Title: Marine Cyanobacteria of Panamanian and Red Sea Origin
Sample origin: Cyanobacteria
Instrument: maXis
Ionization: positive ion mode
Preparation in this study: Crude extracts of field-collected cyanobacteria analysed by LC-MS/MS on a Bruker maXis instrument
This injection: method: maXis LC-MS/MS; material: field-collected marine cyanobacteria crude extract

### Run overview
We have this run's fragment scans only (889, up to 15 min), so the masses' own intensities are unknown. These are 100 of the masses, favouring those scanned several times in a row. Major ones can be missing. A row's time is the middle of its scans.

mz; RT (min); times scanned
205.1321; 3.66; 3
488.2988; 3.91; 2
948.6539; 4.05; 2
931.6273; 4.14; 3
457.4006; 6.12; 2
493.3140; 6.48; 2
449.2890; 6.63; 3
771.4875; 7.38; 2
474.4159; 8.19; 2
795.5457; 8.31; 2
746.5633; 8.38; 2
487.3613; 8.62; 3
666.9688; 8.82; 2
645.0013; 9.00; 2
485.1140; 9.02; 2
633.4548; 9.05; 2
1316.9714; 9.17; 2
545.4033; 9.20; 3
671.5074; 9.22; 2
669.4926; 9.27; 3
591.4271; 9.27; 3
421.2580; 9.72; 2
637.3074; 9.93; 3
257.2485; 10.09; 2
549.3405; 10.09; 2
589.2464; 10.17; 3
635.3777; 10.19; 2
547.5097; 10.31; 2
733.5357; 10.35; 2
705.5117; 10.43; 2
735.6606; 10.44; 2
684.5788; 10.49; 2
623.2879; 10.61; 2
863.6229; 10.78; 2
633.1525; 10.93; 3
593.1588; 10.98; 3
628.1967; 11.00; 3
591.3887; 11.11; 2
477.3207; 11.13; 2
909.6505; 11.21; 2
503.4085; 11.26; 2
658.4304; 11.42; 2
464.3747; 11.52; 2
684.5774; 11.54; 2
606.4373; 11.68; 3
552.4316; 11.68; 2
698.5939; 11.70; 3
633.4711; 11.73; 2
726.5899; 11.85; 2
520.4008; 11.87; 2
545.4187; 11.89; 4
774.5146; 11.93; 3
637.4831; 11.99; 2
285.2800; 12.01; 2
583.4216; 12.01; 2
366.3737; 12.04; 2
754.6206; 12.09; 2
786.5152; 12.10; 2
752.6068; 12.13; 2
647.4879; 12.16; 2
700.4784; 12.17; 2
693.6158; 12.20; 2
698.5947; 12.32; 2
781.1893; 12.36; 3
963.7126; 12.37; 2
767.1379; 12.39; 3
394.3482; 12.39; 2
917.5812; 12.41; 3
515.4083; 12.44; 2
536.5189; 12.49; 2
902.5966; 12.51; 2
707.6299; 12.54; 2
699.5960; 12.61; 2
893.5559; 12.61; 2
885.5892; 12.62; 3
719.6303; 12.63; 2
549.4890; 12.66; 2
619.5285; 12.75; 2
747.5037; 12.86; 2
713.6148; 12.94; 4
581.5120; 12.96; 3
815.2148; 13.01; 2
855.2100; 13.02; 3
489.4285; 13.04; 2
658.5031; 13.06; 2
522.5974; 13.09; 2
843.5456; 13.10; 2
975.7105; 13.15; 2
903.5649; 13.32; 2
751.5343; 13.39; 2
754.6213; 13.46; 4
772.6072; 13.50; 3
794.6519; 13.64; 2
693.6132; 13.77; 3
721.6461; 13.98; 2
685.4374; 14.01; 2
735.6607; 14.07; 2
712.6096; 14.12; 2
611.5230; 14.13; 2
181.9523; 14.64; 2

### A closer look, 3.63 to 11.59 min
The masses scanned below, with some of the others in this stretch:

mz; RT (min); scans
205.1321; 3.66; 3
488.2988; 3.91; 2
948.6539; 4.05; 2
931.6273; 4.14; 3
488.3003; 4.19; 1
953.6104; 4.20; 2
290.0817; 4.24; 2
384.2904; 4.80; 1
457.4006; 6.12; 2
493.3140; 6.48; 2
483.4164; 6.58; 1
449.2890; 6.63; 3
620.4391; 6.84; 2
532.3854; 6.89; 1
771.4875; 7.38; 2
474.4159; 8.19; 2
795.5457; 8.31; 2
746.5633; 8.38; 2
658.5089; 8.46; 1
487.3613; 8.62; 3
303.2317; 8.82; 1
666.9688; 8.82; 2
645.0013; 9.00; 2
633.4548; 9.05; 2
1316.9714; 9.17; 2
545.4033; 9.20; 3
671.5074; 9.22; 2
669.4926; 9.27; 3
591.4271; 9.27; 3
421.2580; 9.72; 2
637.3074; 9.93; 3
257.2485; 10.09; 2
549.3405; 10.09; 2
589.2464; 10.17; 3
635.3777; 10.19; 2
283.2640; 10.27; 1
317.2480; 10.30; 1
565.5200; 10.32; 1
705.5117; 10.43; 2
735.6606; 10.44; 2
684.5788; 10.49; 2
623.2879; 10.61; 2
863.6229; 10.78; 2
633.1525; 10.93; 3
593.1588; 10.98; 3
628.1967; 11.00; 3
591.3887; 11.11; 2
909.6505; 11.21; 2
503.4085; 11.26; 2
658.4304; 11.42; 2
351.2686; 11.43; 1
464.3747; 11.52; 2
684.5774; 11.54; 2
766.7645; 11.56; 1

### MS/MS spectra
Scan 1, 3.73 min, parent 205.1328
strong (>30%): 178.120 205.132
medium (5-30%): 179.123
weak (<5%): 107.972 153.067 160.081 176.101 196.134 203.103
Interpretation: Composition C10H18N2NaO+; not identified further.
Peak formulas, by exact mass: 178.120: C9H17NNaO+ | 205.132: C10H18N2NaO+ precursor

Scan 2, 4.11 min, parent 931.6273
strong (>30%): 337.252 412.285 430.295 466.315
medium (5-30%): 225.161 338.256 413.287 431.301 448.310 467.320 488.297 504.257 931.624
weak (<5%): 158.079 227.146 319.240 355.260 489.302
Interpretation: Composition C52H87N2O12+; not identified further.
Peak formulas, by exact mass: 227.146: C16H19O+ | 412.285: C26H38NO3+ | 430.295: C26H40NO4+ | 448.310: C26H42NO5+ | 931.624: C52H87N2O12+ precursor

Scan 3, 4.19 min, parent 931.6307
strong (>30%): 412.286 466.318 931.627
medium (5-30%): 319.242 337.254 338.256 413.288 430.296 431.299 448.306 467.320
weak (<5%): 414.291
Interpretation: Composition C52H87N2O12+; not identified further. Class: Steroids and steroid derivatives.
Peak formulas, by exact mass: 337.254: C24H33O+ | 430.296: C26H40NO4+ | 448.306: C26H42NO5+ | 466.318: C26H44NO6+ | 931.627: C52H87N2O12+ precursor

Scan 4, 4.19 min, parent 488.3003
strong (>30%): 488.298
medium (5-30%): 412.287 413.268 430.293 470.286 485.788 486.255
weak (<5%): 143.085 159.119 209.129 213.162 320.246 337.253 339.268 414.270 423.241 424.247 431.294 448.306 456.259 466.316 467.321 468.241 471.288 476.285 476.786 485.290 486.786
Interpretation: Tentatively glycocholic acid, CC(CCC(=O)NCC(=O)O)C1CCC2C3C(O)CC4CC(O)CCC4(C)C3CC(O)C12C or a related isomer (C26H43NO6, [M+Na]+).
Peak formulas, by exact mass: 320.246: C16H34NO5+ | 470.286: C26H41NNaO5+ | 488.298: C26H43NNaO6+ precursor

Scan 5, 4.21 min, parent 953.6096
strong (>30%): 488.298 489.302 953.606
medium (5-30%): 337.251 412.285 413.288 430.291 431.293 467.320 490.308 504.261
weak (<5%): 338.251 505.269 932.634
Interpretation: Elutes with scan 4, and together they fit one molecule, C26H43NO6, as [M+Na]+ there and [2M+Na]+ here. So this ion is probably C52H86N2NaO12+.

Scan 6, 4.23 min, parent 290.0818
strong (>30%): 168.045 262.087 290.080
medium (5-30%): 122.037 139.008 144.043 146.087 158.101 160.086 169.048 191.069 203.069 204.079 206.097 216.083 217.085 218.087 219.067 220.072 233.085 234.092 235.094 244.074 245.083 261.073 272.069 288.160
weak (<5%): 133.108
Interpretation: Ion C18H12NO3+, likely [M+H]+ of C18H11NO3; structure open.
Candidates for C18H11NO3 [M+H]+, with the chance of each: O=C1C(=O)c2c([nH]c3ccccc23)C1=Cc1ccc(O)cc1 21% | 6-hydroxy-4-(1H-indol-3-yl)naphthalene-1,2-dione, O=C1C=C(c2c[nH]c3ccccc23)c2cc(O)ccc2C1=O 3% | not listed 76%
Peak formulas, by exact mass: 144.043: C9H6NO+ | 168.045: C11H6NO+ | 204.079: C15H10N+ | 206.097: C15H12N+ | 216.083: C16H10N+ | 234.092: C16H12NO+ | 244.074: C17H10NO+ | 262.087: C17H12NO2+ | 272.069: C18H10NO2+ | 290.080: C18H12NO3+ precursor

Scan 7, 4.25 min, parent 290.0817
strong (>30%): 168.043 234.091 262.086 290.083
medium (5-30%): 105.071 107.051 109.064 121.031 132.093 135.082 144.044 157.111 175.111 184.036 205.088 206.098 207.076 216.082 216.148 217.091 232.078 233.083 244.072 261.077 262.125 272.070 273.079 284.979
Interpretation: Ion C18H12NO3+, likely [M+H]+ of C18H11NO3; structure open.
Candidates for C18H11NO3 [M+H]+, with the chance of each: O=C1C(=O)c2c([nH]c3ccccc23)C1=Cc1ccc(O)cc1 21% | 6-hydroxy-4-(1H-indol-3-yl)naphthalene-1,2-dione, O=C1C=C(c2c[nH]c3ccccc23)c2cc(O)ccc2C1=O 3% | not listed 76%
Peak formulas, by exact mass: 144.044: C9H6NO+ | 168.043: C11H6NO+ | 206.098: C15H12N+ | 216.082: C16H10N+ | 232.078: C16H10NO+ | 234.091: C16H12NO+ | 262.086: C17H12NO2+ | 272.070: C18H10NO2+ | 290.083: C18H12NO3+ precursor

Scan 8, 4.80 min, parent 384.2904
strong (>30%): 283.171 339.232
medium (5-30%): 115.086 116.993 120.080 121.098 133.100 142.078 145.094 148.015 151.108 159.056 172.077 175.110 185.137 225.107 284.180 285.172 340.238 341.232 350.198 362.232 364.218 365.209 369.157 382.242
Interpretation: Tentative composition C25H38NO2+.
Peak formulas, by exact mass: 120.080: C8H10N+ | 133.100: C10H13+ | 172.077: C11H10NO+ | 175.110: C12H15O+ | 283.171: C19H23O2+ | 339.232: C23H31O2+

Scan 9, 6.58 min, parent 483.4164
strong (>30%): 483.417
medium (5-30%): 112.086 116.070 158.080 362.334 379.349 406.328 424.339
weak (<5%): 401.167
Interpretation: Tentative composition C28H55N2O4+.
Peak formulas, by exact mass: 116.070: C5H10NO2+ | 158.080: C7H12NO3+ | 406.328: C25H44NO3+ | 424.339: C25H46NO4+ | 483.417: C28H55N2O4+ precursor

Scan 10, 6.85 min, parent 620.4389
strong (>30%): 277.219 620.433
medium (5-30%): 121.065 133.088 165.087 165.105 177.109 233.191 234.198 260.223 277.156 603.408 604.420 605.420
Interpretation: Composition C32H62NO10+; not identified further.
Peak formulas, by exact mass: 121.065: C8H9O+ | 233.191: C16H25O+ | 260.223: C14H30NO3+ | 277.156: C20H21O+ | 277.219: C18H29O2+ | 603.408: C32H59O10+ | 620.433: C32H62NO10+ precursor

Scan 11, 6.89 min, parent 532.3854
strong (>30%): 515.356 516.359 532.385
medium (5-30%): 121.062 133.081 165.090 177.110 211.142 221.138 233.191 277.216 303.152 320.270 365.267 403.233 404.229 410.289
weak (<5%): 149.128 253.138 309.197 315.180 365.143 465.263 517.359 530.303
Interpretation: Composition C28H54NO8+; not identified further.
Peak formulas, by exact mass: 165.090: C10H13O2+ | 233.191: C16H25O+ | 277.216: C18H29O2+ | 315.180: C16H27O6+ | 403.233: C20H35O8+ | 404.229: C19H34NO8+ | 515.356: C28H51O8+ | 516.359: C27H50NO8+ | 532.385: C28H54NO8+ precursor

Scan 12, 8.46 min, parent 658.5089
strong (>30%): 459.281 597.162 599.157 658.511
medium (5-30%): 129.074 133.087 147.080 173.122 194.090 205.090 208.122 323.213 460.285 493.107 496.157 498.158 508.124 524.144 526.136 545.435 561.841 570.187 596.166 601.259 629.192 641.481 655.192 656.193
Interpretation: Tentative composition C33H72NO11+. Another ion of the same compound would help confirm this.

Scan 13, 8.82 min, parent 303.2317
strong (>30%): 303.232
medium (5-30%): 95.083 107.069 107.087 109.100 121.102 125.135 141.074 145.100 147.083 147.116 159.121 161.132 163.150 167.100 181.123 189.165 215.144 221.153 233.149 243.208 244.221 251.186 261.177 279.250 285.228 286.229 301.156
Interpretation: Composition C20H31O2+; not identified further.
Peak formulas, by exact mass: 107.087: C8H11+ | 109.100: C8H13+ | 121.102: C9H13+ | 145.100: C11H13+ | 147.116: C11H15+ | 161.132: C12H17+ | 163.150: C12H19+ | 181.123: C11H17O2+ | 189.165: C14H21+ | 215.144: C15H19O+ | 221.153: C14H21O2+ | 303.232: C20H31O2+ precursor

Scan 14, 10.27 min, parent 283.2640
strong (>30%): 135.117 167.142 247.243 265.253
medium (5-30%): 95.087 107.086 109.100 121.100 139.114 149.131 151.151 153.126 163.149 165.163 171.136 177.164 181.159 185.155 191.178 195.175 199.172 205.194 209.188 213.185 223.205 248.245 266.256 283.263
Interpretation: Composition C18H35O2+; not identified further.
Peak formulas, by exact mass: 95.087: C7H11+ | 107.086: C8H11+ | 109.100: C8H13+ | 121.100: C9H13+ | 135.117: C10H15+ | 149.131: C11H17+ | 153.126: C10H17O+ | 165.163: C12H21+ | 167.142: C11H19O+ | 181.159: C12H21O+ | 185.155: C11H21O2+ | 195.175: C13H23O+ | 205.194: C15H25+ | 209.188: C14H25O+ | 213.185: C13H25O2+ | 223.205: C15H27O+ | 247.243: C18H31+ | 265.253: C18H33O+ | 283.263: C18H35O2+ precursor

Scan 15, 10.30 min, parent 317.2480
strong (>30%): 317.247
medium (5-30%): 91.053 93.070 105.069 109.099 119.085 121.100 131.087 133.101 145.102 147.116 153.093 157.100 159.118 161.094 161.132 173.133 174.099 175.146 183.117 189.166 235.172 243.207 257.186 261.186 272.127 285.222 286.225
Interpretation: Composition C21H33O2+; not identified further.
Peak formulas, by exact mass: 91.053: C7H7+ | 93.070: C7H9+ | 105.069: C8H9+ | 119.085: C9H11+ | 121.100: C9H13+ | 131.087: C10H11+ | 133.101: C10H13+ | 145.102: C11H13+ | 147.116: C11H15+ | 157.100: C12H13+ | 159.118: C12H15+ | 161.132: C12H17+ | 173.133: C13H17+ | 235.172: C15H23O2+ | 261.186: C17H25O2+ | 285.222: C20H29O+ | 317.247: C21H33O2+ precursor

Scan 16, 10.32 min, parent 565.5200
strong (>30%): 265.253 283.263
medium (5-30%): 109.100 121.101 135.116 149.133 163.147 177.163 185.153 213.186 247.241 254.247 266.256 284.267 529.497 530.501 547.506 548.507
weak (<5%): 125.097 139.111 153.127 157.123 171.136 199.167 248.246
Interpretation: Composition C36H69O4+; not identified further.
Peak formulas, by exact mass: 109.100: C8H13+ | 121.101: C9H13+ | 125.097: C8H13O+ | 135.116: C10H15+ | 139.111: C9H15O+ | 149.133: C11H17+ | 153.127: C10H17O+ | 157.123: C9H17O2+ | 163.147: C12H19+ | 177.163: C13H21+ | 185.153: C11H21O2+ | 199.167: C12H23O2+ | 213.186: C13H25O2+ | 247.241: C18H31+ | 265.253: C18H33O+ | 283.263: C18H35O2+ | 529.497: C36H65O2+ | 547.506: C36H67O3+

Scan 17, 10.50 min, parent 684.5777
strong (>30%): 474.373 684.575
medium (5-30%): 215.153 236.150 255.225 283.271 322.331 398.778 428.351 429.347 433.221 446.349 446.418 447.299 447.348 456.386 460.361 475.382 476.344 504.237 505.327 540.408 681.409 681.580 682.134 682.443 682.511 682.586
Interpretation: Tentative composition C40H78NO7+.

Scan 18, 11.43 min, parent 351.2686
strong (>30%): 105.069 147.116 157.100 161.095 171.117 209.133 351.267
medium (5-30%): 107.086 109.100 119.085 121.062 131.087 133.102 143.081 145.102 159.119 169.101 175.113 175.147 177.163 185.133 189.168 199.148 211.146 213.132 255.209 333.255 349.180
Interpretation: Tentative composition C25H35O+.
Peak formulas, by exact mass: 105.069: C8H9+ | 107.086: C8H11+ | 109.100: C8H13+ | 119.085: C9H11+ | 131.087: C10H11+ | 133.102: C10H13+ | 145.102: C11H13+ | 147.116: C11H15+ | 157.100: C12H13+ | 161.095: C11H13O+ | 169.101: C13H13+ | 171.117: C13H15+ | 175.113: C12H15O+ | 175.147: C13H19+ | 177.163: C13H21+ | 185.133: C14H17+ | 199.148: C15H19+ | 209.133: C16H17+ | 211.146: C16H19+ | 255.209: C19H27+ | 333.255: C25H33+ | 351.267: C25H35O+ precursor

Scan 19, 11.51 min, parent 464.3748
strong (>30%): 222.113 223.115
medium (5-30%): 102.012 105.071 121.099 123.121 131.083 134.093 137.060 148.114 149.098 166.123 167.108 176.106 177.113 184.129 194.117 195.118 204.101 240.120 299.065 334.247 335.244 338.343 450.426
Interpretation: Composition C28H50NO4+; not identified further. Class: Fatty Acyls.
Peak formulas, by exact mass: 105.071: C8H9+ | 137.060: C8H9O2+ | 166.123: C10H16NO+ | 167.108: C10H15O2+ | 176.106: C11H14NO+ | 194.117: C11H16NO2+ | 204.101: C12H14NO2+ | 222.113: C12H16NO3+ | 338.343: C22H44NO+

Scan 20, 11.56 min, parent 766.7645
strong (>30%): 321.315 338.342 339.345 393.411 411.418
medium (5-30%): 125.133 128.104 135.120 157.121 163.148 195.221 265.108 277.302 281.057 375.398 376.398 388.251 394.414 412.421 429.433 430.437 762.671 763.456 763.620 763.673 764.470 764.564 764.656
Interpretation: Tentative composition C49H100NO4+.
Peak formulas, by exact mass: 125.133: C9H17+ | 157.121: C9H17O2+ | 163.148: C12H19+ | 321.315: C22H41O+ | 338.342: C22H44NO+ | 375.398: C27H51+ | 393.411: C27H53O+ | 411.418: C27H55O2+ | 429.433: C27H57O3+

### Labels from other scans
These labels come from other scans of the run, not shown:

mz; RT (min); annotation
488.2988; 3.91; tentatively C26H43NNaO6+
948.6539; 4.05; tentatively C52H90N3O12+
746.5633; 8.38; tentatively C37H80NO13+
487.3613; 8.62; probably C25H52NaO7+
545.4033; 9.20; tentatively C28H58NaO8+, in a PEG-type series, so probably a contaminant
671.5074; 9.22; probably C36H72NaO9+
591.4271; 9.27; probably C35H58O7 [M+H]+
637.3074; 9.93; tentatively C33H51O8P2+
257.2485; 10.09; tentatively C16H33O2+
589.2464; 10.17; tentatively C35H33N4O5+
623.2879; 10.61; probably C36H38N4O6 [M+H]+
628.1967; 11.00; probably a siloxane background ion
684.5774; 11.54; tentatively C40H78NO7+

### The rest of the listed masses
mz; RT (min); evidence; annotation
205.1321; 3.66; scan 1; C10H18N2NaO+
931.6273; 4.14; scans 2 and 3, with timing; probably [2M+H]+ of the molecule that gives 488.3003 (tentatively glycocholic acid or an isomer)
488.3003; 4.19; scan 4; tentatively glycocholic acid or an isomer, C26H43NO6 [M+Na]+
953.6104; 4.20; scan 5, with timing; probably [2M+Na]+ of the molecule that gives 488.3003 (tentatively glycocholic acid or an isomer)
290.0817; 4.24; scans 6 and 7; probably C18H11NO3 [M+H]+
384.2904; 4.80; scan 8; tentatively C25H38NO2+
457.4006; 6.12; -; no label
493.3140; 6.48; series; probably an ethoxylated polymer, in a series 44.026 Da apart in neutral mass
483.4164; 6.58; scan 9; tentatively C28H55N2O4+
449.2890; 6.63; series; probably an ethoxylated polymer, in a series 44.026 Da apart in neutral mass
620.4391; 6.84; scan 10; C32H62NO10+
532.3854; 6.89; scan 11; C28H54NO8+
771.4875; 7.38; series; probably an ethoxylated polymer, in a series 44.026 Da apart in neutral mass
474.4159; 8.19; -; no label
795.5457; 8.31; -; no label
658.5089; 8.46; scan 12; tentatively C33H72NO11+
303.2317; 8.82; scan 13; C20H31O2+
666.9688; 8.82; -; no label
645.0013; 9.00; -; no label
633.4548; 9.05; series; probably an ethoxylated polymer, in a series 44.026 Da apart in neutral mass
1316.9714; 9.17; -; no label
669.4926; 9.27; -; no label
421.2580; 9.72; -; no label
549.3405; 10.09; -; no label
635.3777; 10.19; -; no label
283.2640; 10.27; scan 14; C18H35O2+
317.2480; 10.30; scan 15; C21H33O2+
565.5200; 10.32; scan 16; C36H69O4+
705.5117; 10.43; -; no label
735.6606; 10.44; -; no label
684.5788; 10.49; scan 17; tentatively C40H78NO7+
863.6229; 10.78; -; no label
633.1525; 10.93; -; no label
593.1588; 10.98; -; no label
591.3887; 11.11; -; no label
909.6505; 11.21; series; probably an ethoxylated polymer, in a series 44.026 Da apart in neutral mass
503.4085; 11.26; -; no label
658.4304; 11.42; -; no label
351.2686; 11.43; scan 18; tentatively C25H35O+
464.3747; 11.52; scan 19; C28H50NO4+
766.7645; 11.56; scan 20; tentatively C49H100NO4+

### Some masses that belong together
- At 4.19 min, 3 masses probably come from one molecule, tentatively glycocholic acid or an isomer (C26H43NO6): 488.3003 [M+Na]+, 931.6273 [2M+H]+ and 953.6104 [2M+Na]+.